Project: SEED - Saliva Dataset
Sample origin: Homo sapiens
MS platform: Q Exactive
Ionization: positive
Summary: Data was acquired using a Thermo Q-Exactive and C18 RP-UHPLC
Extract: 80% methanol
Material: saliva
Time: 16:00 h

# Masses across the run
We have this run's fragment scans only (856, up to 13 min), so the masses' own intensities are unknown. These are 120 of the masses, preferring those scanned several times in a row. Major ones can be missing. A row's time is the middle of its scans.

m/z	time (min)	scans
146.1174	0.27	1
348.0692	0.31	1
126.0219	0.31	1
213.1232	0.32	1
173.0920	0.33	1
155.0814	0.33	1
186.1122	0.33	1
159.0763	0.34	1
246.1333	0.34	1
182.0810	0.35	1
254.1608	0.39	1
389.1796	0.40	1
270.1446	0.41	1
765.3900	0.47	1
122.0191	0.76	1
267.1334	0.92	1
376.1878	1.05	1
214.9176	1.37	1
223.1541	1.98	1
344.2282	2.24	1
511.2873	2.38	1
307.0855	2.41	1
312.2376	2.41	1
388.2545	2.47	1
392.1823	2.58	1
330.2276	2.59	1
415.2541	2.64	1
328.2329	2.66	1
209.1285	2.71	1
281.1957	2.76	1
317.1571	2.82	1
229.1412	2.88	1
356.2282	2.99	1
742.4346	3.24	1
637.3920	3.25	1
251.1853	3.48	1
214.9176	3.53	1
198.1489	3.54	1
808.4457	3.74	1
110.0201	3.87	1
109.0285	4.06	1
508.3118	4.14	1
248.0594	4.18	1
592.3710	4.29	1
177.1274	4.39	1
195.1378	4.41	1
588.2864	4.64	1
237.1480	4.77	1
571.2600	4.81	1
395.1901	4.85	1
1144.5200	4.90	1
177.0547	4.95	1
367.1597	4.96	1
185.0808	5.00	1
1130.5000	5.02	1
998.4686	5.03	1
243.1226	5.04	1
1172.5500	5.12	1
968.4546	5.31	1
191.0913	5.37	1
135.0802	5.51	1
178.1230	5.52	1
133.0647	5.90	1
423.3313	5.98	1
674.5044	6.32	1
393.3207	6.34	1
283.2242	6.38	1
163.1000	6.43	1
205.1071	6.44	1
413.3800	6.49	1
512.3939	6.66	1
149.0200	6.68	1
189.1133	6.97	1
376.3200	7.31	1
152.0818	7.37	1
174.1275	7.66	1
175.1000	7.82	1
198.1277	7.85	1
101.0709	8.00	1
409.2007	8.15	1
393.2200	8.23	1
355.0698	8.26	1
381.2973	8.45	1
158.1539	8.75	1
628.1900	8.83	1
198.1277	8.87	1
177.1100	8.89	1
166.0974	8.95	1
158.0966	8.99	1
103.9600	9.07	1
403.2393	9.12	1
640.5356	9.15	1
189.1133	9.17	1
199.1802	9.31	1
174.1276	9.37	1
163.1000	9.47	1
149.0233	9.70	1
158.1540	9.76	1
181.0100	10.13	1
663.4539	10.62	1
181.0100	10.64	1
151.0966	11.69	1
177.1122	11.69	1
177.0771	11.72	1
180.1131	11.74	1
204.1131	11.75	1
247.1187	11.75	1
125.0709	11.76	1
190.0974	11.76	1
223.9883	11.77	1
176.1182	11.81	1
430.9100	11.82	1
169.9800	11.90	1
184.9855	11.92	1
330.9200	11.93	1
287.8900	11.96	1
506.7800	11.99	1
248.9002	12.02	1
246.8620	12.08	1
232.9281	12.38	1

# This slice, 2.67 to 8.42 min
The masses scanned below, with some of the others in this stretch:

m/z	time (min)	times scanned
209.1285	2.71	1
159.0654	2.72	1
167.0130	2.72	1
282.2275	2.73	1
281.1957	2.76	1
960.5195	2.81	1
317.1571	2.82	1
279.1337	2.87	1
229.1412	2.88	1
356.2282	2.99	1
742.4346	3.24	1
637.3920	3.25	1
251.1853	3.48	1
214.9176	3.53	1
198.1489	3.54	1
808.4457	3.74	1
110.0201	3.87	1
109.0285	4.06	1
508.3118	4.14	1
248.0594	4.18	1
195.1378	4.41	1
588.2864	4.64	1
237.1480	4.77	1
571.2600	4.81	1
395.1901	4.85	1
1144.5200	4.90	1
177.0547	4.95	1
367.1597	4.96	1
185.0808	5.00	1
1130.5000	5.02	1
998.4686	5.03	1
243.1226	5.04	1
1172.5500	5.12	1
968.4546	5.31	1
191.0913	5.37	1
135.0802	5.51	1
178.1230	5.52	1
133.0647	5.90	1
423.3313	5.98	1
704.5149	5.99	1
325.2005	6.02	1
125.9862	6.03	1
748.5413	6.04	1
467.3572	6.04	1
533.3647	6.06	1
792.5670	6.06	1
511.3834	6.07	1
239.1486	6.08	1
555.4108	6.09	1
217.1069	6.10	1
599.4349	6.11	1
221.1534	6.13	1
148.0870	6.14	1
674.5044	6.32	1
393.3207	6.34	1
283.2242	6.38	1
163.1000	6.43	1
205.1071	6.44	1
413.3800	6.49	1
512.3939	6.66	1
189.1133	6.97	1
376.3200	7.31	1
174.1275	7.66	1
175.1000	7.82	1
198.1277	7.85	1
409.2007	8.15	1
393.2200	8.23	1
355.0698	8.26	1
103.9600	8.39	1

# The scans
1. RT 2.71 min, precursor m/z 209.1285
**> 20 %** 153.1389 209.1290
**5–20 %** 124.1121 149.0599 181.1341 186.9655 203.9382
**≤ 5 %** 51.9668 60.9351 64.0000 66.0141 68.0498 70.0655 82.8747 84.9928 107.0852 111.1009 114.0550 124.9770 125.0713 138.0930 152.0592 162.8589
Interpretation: Ion formula C11H17N2O2+; adduct and structure open. A better scan would help confirm this. Confidence 0.96.
Fragment ions:
  m/z 209.1290 C11H17N2O2+ (precursor)
  m/z 181.1341 C10H17N2O+ loss of CO
  m/z 153.1389 C9H17N2+ loss of C2O2
  m/z 149.0599 C9H9O2+ loss of C2H8N2
  m/z 125.0713 C6H9N2O+ loss of C5H8O
  m/z 124.1121 C8H14N+ loss of C3H3NO2
  m/z 114.0550 C5H8NO2+ loss of C6H9N
  m/z 107.0852 C8H11+
  m/z 70.0655 C4H8N+
  m/z 68.0498 C4H6N+

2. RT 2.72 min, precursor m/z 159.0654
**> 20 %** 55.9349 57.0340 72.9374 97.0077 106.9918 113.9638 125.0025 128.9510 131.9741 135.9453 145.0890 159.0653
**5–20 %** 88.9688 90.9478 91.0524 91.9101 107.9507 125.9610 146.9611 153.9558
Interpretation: Tentative composition C7H11O4+. A better scan would help confirm this. Much of the strong signal is not assigned to this ion.

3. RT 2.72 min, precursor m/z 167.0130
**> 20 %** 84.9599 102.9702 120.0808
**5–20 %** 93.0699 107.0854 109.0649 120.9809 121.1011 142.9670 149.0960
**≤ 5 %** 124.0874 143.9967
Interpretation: Likely calcium adduct ion: CaC5H7N2O2+. Confidence 0.54.

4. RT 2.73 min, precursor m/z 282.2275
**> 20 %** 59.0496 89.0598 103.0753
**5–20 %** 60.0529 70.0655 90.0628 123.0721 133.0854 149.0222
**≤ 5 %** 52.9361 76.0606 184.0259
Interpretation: Likely formula C13H28O5 ([M+NH4]+, ion C13H32NO5+). Confidence 0.81.
Fragment ions:
  m/z 133.0854 C6H13O3+
  m/z 103.0753 C5H11O2+
  m/z 89.0598 C4H9O2+
  m/z 59.0496 C3H7O+

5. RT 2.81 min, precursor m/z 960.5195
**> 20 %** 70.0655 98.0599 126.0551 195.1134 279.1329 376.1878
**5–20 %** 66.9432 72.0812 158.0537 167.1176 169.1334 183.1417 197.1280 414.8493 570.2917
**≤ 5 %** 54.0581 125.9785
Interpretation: Tentative composition C49H70N9O11+. Confidence 0.58.
Fragment ions:
  m/z 197.1280 C10H17N2O2+
  m/z 195.1134 C10H15N2O2+
  m/z 169.1334 C9H17N2O+
  m/z 167.1176 C9H15N2O+
  m/z 126.0551 C6H8NO2+
  m/z 98.0599 C5H8NO+
  m/z 72.0812 C4H10N+
  m/z 70.0655 C4H8N+

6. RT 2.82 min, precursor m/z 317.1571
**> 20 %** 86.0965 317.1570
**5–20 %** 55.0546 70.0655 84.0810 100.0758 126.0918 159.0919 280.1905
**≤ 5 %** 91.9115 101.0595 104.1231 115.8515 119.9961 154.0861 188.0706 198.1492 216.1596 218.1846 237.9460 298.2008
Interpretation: By mass alone: 159.0919 C10H11N2+, 126.0918 C7H12NO+, 100.0758 C5H10NO+, 86.0965 C5H12N+, 84.0810 C5H10N+, 70.0655 C4H8N+, 55.0546 C4H7+. Possible markers: 159.0919 (tryptophan immonium), 86.0965 (leucine or isoleucine immonium), 84.0810 (lysine or pipecolate immonium).

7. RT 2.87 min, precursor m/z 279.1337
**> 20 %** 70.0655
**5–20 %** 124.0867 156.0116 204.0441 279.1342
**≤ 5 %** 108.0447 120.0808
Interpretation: [M+H]+ of C14H18N2O4; probably prolyltyrosine, O=C(O)C(Cc1ccc(O)cc1)NC(=O)C1CCCN1 or a near isomer. Confidence 0.72. Likely class: Carboxylic acids and derivatives.
Fragment ions:
  m/z 279.1342 C14H19N2O4+ (precursor)
  m/z 120.0808 C8H10N+
  m/z 108.0447 C6H6NO+
  m/z 70.0655 C4H8N+

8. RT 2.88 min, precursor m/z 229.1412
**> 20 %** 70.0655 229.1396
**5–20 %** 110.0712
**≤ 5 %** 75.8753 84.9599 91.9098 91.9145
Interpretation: By mass alone: 110.0712 C5H8N3+, 70.0655 C4H8N+. Possible markers: 70.0655 (proline immonium).

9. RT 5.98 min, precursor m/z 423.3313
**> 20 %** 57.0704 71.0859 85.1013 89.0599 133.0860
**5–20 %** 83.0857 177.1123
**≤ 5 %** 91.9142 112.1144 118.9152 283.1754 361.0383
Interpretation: [M+H]+ of C22H46O7; a weak lead is CCCCCCCCCCOCCOCCOCCOCCOCCOCCO or something close to it. Confidence 0.60.
Fragment ions:
  m/z 177.1123 C8H17O4+
  m/z 133.0860 C6H13O3+
  m/z 89.0599 C4H9O2+
  m/z 85.1013 C6H13+
  m/z 83.0857 C6H11+
  m/z 71.0859 C5H11+
  m/z 57.0704 C4H9+

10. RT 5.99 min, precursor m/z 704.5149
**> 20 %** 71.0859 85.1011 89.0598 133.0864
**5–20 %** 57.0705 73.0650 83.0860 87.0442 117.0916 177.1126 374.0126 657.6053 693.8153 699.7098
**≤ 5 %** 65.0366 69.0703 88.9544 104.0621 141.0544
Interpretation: [M+NH4]+ of C34H70O13; a weak lead is CCCCCCCCCCOCCOCCOCCOCCOCCOCCOCCOCCOCCOCCOCCOCCO or something close to it. Confidence 0.57. Likely class: Organooxygen compounds.
Fragment ions:
  m/z 177.1126 C8H17O4+
  m/z 141.0544 C7H9O3+
  m/z 133.0864 C6H13O3+
  m/z 117.0916 C6H13O2+
  m/z 89.0598 C4H9O2+
  m/z 87.0442 C4H7O2+
  m/z 85.1011 C6H13+
  m/z 83.0860 C6H11+
  m/z 73.0650 C4H9O+
  m/z 71.0859 C5H11+
  m/z 69.0703 C5H9+
  m/z 57.0705 C4H9+

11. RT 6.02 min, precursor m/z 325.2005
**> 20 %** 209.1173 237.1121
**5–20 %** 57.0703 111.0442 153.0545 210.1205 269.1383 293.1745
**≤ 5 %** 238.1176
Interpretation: Likely formula C18H28O5 ([M+H]+, ion C18H29O5+). Confidence 0.84.
Fragment ions:
  m/z 293.1745 C17H25O4+ loss of CH4O
  m/z 269.1383 C14H21O5+ loss of C4H8
  m/z 237.1121 C13H17O4+ loss of C5H12O
  m/z 209.1173 C12H17O3+
  m/z 153.0545 C8H9O3+
  m/z 111.0442 C6H7O2+
  m/z 57.0703 C4H9+

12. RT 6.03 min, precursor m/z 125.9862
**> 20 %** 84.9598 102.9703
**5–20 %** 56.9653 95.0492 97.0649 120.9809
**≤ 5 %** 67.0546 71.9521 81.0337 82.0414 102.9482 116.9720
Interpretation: Likely calcium adduct ion: CaC3H4NO2+. Confidence 0.65.

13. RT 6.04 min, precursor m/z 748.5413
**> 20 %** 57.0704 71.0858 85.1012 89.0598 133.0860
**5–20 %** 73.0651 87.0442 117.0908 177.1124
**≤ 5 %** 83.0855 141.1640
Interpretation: [M+NH4]+ of C36H74O14; a weak lead is CCCCCCCCCCOCCOCCOCCOCCOCCOCCOCCOCCOCCOCCOCCOCCOCCO or something close to it. Confidence 0.61.
Fragment ions:
  m/z 177.1124 C8H17O4+
  m/z 133.0860 C6H13O3+
  m/z 117.0908 C6H13O2+
  m/z 89.0598 C4H9O2+
  m/z 87.0442 C4H7O2+
  m/z 85.1012 C6H13+
  m/z 73.0651 C4H9O+
  m/z 71.0858 C5H11+
  m/z 57.0704 C4H9+

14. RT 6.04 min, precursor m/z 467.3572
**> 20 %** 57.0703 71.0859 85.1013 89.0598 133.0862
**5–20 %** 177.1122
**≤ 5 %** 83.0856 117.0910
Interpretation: [M+H]+ of C24H50O8; a weak lead is CCCCCCCCCCOCCOCCOCCOCCOCCOCCOCCO or something close to it. Confidence 0.56.
Fragment ions:
  m/z 177.1122 C8H17O4+
  m/z 133.0862 C6H13O3+
  m/z 89.0598 C4H9O2+
  m/z 85.1013 C6H13+
  m/z 83.0856 C6H11+
  m/z 71.0859 C5H11+
  m/z 57.0703 C4H9+

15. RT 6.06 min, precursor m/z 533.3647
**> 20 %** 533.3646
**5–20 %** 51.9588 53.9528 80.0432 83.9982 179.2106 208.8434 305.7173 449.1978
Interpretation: Ion formula C26H54NaO9+; adduct and structure open. This ion alone may not settle the call.

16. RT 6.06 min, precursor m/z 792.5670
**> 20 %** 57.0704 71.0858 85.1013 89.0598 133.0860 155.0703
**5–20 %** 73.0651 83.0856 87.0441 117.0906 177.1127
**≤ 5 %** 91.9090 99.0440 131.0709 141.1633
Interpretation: [M+NH4]+ of C38H78O15; a weak lead is CCCCCCCCCCOCCOCCOCCOCCOCCOCCOCCOCCOCCOCCOCCOCCOCCOCCO or something close to it. Confidence 0.64.
Fragment ions:
  m/z 177.1127 C8H17O4+
  m/z 155.0703 C8H11O3+
  m/z 133.0860 C6H13O3+
  m/z 117.0906 C6H13O2+
  m/z 89.0598 C4H9O2+
  m/z 87.0441 C4H7O2+
  m/z 85.1013 C6H13+
  m/z 83.0856 C6H11+
  m/z 73.0651 C4H9O+
  m/z 71.0858 C5H11+
  m/z 57.0704 C4H9+

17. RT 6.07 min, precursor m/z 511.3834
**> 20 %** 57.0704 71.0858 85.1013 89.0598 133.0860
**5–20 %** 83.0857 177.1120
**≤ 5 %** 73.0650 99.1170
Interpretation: [M+H]+ of C26H54O9; a weak lead is CCCCCCCCCCOCCOCCOCCOCCOCCOCCOCCOCCO or something close to it. Confidence 0.62.
Fragment ions:
  m/z 177.1120 C8H17O4+
  m/z 133.0860 C6H13O3+
  m/z 89.0598 C4H9O2+
  m/z 85.1013 C6H13+
  m/z 83.0857 C6H11+
  m/z 73.0650 C4H9O+
  m/z 71.0858 C5H11+
  m/z 57.0704 C4H9+

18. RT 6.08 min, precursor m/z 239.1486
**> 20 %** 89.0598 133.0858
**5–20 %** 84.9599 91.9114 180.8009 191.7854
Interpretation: [M+H]+ of C10H22O6; probably pentaethylene glycol, OCCOCCOCCOCCOCCO or a near isomer. Confidence 0.80.
Fragment ions:
  m/z 133.0858 C6H13O3+
  m/z 89.0598 C4H9O2+
Structure candidates for C10H22O6 [M+H]+, most likely first:
  pentaethylene glycol, OCCOCCOCCOCCOCCO (42%)
  not listed (58%)

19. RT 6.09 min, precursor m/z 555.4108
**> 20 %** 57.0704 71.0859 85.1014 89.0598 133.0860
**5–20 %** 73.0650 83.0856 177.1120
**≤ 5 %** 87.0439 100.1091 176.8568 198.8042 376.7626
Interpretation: [M+H]+ of C28H58O10; a weak lead is CCCCCCCCCCOCCOCCOCCOCCOCCOCCOCCOCCOCCO or something close to it. Confidence 0.53.
Fragment ions:
  m/z 177.1120 C8H17O4+
  m/z 133.0860 C6H13O3+
  m/z 89.0598 C4H9O2+
  m/z 87.0439 C4H7O2+
  m/z 85.1014 C6H13+
  m/z 83.0856 C6H11+
  m/z 73.0650 C4H9O+
  m/z 71.0859 C5H11+
  m/z 57.0704 C4H9+

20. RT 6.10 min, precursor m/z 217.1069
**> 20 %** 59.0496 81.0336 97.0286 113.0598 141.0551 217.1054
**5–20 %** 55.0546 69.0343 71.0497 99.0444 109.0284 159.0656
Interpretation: By mass alone: 141.0551 C7H9O3+, 113.0598 C6H9O2+, 99.0444 C5H7O2+, 97.0286 C5H5O2+, 81.0336 C5H5O+, 71.0497 C4H7O+, 69.0343 C4H5O+, 59.0496 C3H7O+, 55.0546 C4H7+.

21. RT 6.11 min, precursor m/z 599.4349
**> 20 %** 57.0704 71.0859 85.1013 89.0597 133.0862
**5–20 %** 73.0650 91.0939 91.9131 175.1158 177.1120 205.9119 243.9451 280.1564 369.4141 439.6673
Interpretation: [M+H]+ of C30H62O11; a weak lead is CCCCCCCCCCOCCOCCOCCOCCOCCOCCOCCOCCOCCOCCO or something close to it. Confidence 0.58.
Fragment ions:
  m/z 177.1120 C8H17O4+
  m/z 133.0862 C6H13O3+
  m/z 89.0597 C4H9O2+
  m/z 85.1013 C6H13+
  m/z 73.0650 C4H9O+
  m/z 71.0859 C5H11+
  m/z 57.0704 C4H9+

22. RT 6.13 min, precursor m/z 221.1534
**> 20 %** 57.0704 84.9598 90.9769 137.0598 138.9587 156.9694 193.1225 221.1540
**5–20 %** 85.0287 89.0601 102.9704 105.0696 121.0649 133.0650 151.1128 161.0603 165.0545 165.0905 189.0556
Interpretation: Tentative composition C14H21O2+. Much of the strong signal is not assigned to this ion.

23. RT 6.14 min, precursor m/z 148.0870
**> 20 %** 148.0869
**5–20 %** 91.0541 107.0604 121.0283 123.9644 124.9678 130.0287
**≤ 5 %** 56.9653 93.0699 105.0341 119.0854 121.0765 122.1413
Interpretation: Tentative composition C8H10N3+.

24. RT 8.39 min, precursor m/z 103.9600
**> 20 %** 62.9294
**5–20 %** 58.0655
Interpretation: Likely inorganic or metal-containing ion. A better scan would help confirm this. Confidence 0.78.

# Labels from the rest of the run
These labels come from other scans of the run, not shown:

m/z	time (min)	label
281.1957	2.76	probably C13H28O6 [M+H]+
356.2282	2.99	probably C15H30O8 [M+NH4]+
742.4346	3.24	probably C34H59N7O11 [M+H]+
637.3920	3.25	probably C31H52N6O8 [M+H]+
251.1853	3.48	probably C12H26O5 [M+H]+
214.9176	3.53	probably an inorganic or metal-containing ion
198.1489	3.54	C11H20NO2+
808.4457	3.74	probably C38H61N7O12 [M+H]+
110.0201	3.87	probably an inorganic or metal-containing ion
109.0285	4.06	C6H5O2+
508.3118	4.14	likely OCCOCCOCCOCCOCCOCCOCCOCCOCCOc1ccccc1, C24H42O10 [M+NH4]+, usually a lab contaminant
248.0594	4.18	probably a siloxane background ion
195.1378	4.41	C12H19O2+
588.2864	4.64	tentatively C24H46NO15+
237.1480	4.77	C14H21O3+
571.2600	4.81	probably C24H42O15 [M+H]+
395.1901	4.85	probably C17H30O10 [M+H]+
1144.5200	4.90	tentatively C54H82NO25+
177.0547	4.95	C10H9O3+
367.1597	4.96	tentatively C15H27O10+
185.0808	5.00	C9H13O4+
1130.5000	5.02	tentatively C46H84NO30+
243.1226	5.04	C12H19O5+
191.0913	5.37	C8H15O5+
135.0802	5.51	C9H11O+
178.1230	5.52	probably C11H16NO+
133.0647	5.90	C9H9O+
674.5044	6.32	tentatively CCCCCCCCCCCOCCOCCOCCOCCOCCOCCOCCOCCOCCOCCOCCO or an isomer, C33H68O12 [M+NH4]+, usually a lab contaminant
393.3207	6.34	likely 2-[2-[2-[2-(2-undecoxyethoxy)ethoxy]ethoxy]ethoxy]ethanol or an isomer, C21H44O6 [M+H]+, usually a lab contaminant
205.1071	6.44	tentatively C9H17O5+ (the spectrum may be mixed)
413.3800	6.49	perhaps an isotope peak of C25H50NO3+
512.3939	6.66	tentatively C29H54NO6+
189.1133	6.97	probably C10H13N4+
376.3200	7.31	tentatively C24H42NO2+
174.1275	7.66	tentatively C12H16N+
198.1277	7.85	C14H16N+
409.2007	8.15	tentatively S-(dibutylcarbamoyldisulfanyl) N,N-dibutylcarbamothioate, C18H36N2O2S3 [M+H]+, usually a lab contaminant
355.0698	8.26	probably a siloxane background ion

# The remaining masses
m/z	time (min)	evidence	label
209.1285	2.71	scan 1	probably C11H17N2O2+
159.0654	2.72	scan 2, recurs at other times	tentatively C7H11O4+ (the spectrum may be mixed) (perhaps background, or a peak's tail)
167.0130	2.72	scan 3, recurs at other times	probably a calcium adduct ion (perhaps background, or a peak's tail)
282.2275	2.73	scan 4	probably C13H28O5 [M+NH4]+
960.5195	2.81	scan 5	tentatively C49H70N9O11+
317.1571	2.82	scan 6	no label
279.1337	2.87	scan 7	likely prolyltyrosine or an isomer, C14H18N2O4 [M+H]+
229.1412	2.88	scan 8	no label
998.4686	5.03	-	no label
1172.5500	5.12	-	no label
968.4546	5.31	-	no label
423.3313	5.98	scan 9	tentatively CCCCCCCCCCOCCOCCOCCOCCOCCOCCO or an isomer, C22H46O7 [M+H]+, usually a lab contaminant
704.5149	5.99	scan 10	tentatively CCCCCCCCCCOCCOCCOCCOCCOCCOCCOCCOCCOCCOCCOCCOCCO or an isomer, C34H70O13 [M+NH4]+, usually a lab contaminant
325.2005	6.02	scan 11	probably C18H28O5 [M+H]+
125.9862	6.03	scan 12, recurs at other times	probably a calcium adduct ion (perhaps background, or a peak's tail)
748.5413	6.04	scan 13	tentatively CCCCCCCCCCOCCOCCOCCOCCOCCOCCOCCOCCOCCOCCOCCOCCOCCO or an isomer, C36H74O14 [M+NH4]+, usually a lab contaminant
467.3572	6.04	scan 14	tentatively CCCCCCCCCCOCCOCCOCCOCCOCCOCCOCCO or an isomer, C24H50O8 [M+H]+, usually a lab contaminant
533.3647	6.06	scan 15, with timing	probably [M+Na]+ of the molecule that gives 511.3834 (tentatively CCCCCCCCCCOCCOCCOCCOCCOCCOCCOCCOCCO or an isomer), usually a lab contaminant
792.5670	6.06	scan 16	tentatively CCCCCCCCCCOCCOCCOCCOCCOCCOCCOCCOCCOCCOCCOCCOCCOCCOCCO or an isomer, C38H78O15 [M+NH4]+, usually a lab contaminant
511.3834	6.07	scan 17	tentatively CCCCCCCCCCOCCOCCOCCOCCOCCOCCOCCOCCO or an isomer, C26H54O9 [M+H]+, usually a lab contaminant
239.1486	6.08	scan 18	likely pentaethylene glycol or an isomer, C10H22O6 [M+H]+, usually a lab contaminant
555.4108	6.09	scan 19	tentatively CCCCCCCCCCOCCOCCOCCOCCOCCOCCOCCOCCOCCO or an isomer, C28H58O10 [M+H]+, usually a lab contaminant
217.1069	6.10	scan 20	no label
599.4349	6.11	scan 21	tentatively CCCCCCCCCCOCCOCCOCCOCCOCCOCCOCCOCCOCCOCCO or an isomer, C30H62O11 [M+H]+, usually a lab contaminant
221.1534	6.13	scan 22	tentatively C14H21O2+ (the spectrum may be mixed)
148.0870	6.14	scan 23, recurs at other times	tentatively C8H10N3+ (perhaps background, or a peak's tail)
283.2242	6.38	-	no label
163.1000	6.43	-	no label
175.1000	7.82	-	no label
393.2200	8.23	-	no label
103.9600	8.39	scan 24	probably an inorganic or metal-containing ion

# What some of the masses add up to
- At 6.07 min, 2 masses probably come from one molecule, tentatively CCCCCCCCCCOCCOCCOCCOCCOCCOCCOCCOCCO or an isomer (C26H54O9), usually a lab contaminant: 511.3834 [M+H]+ and 533.3647 [M+Na]+.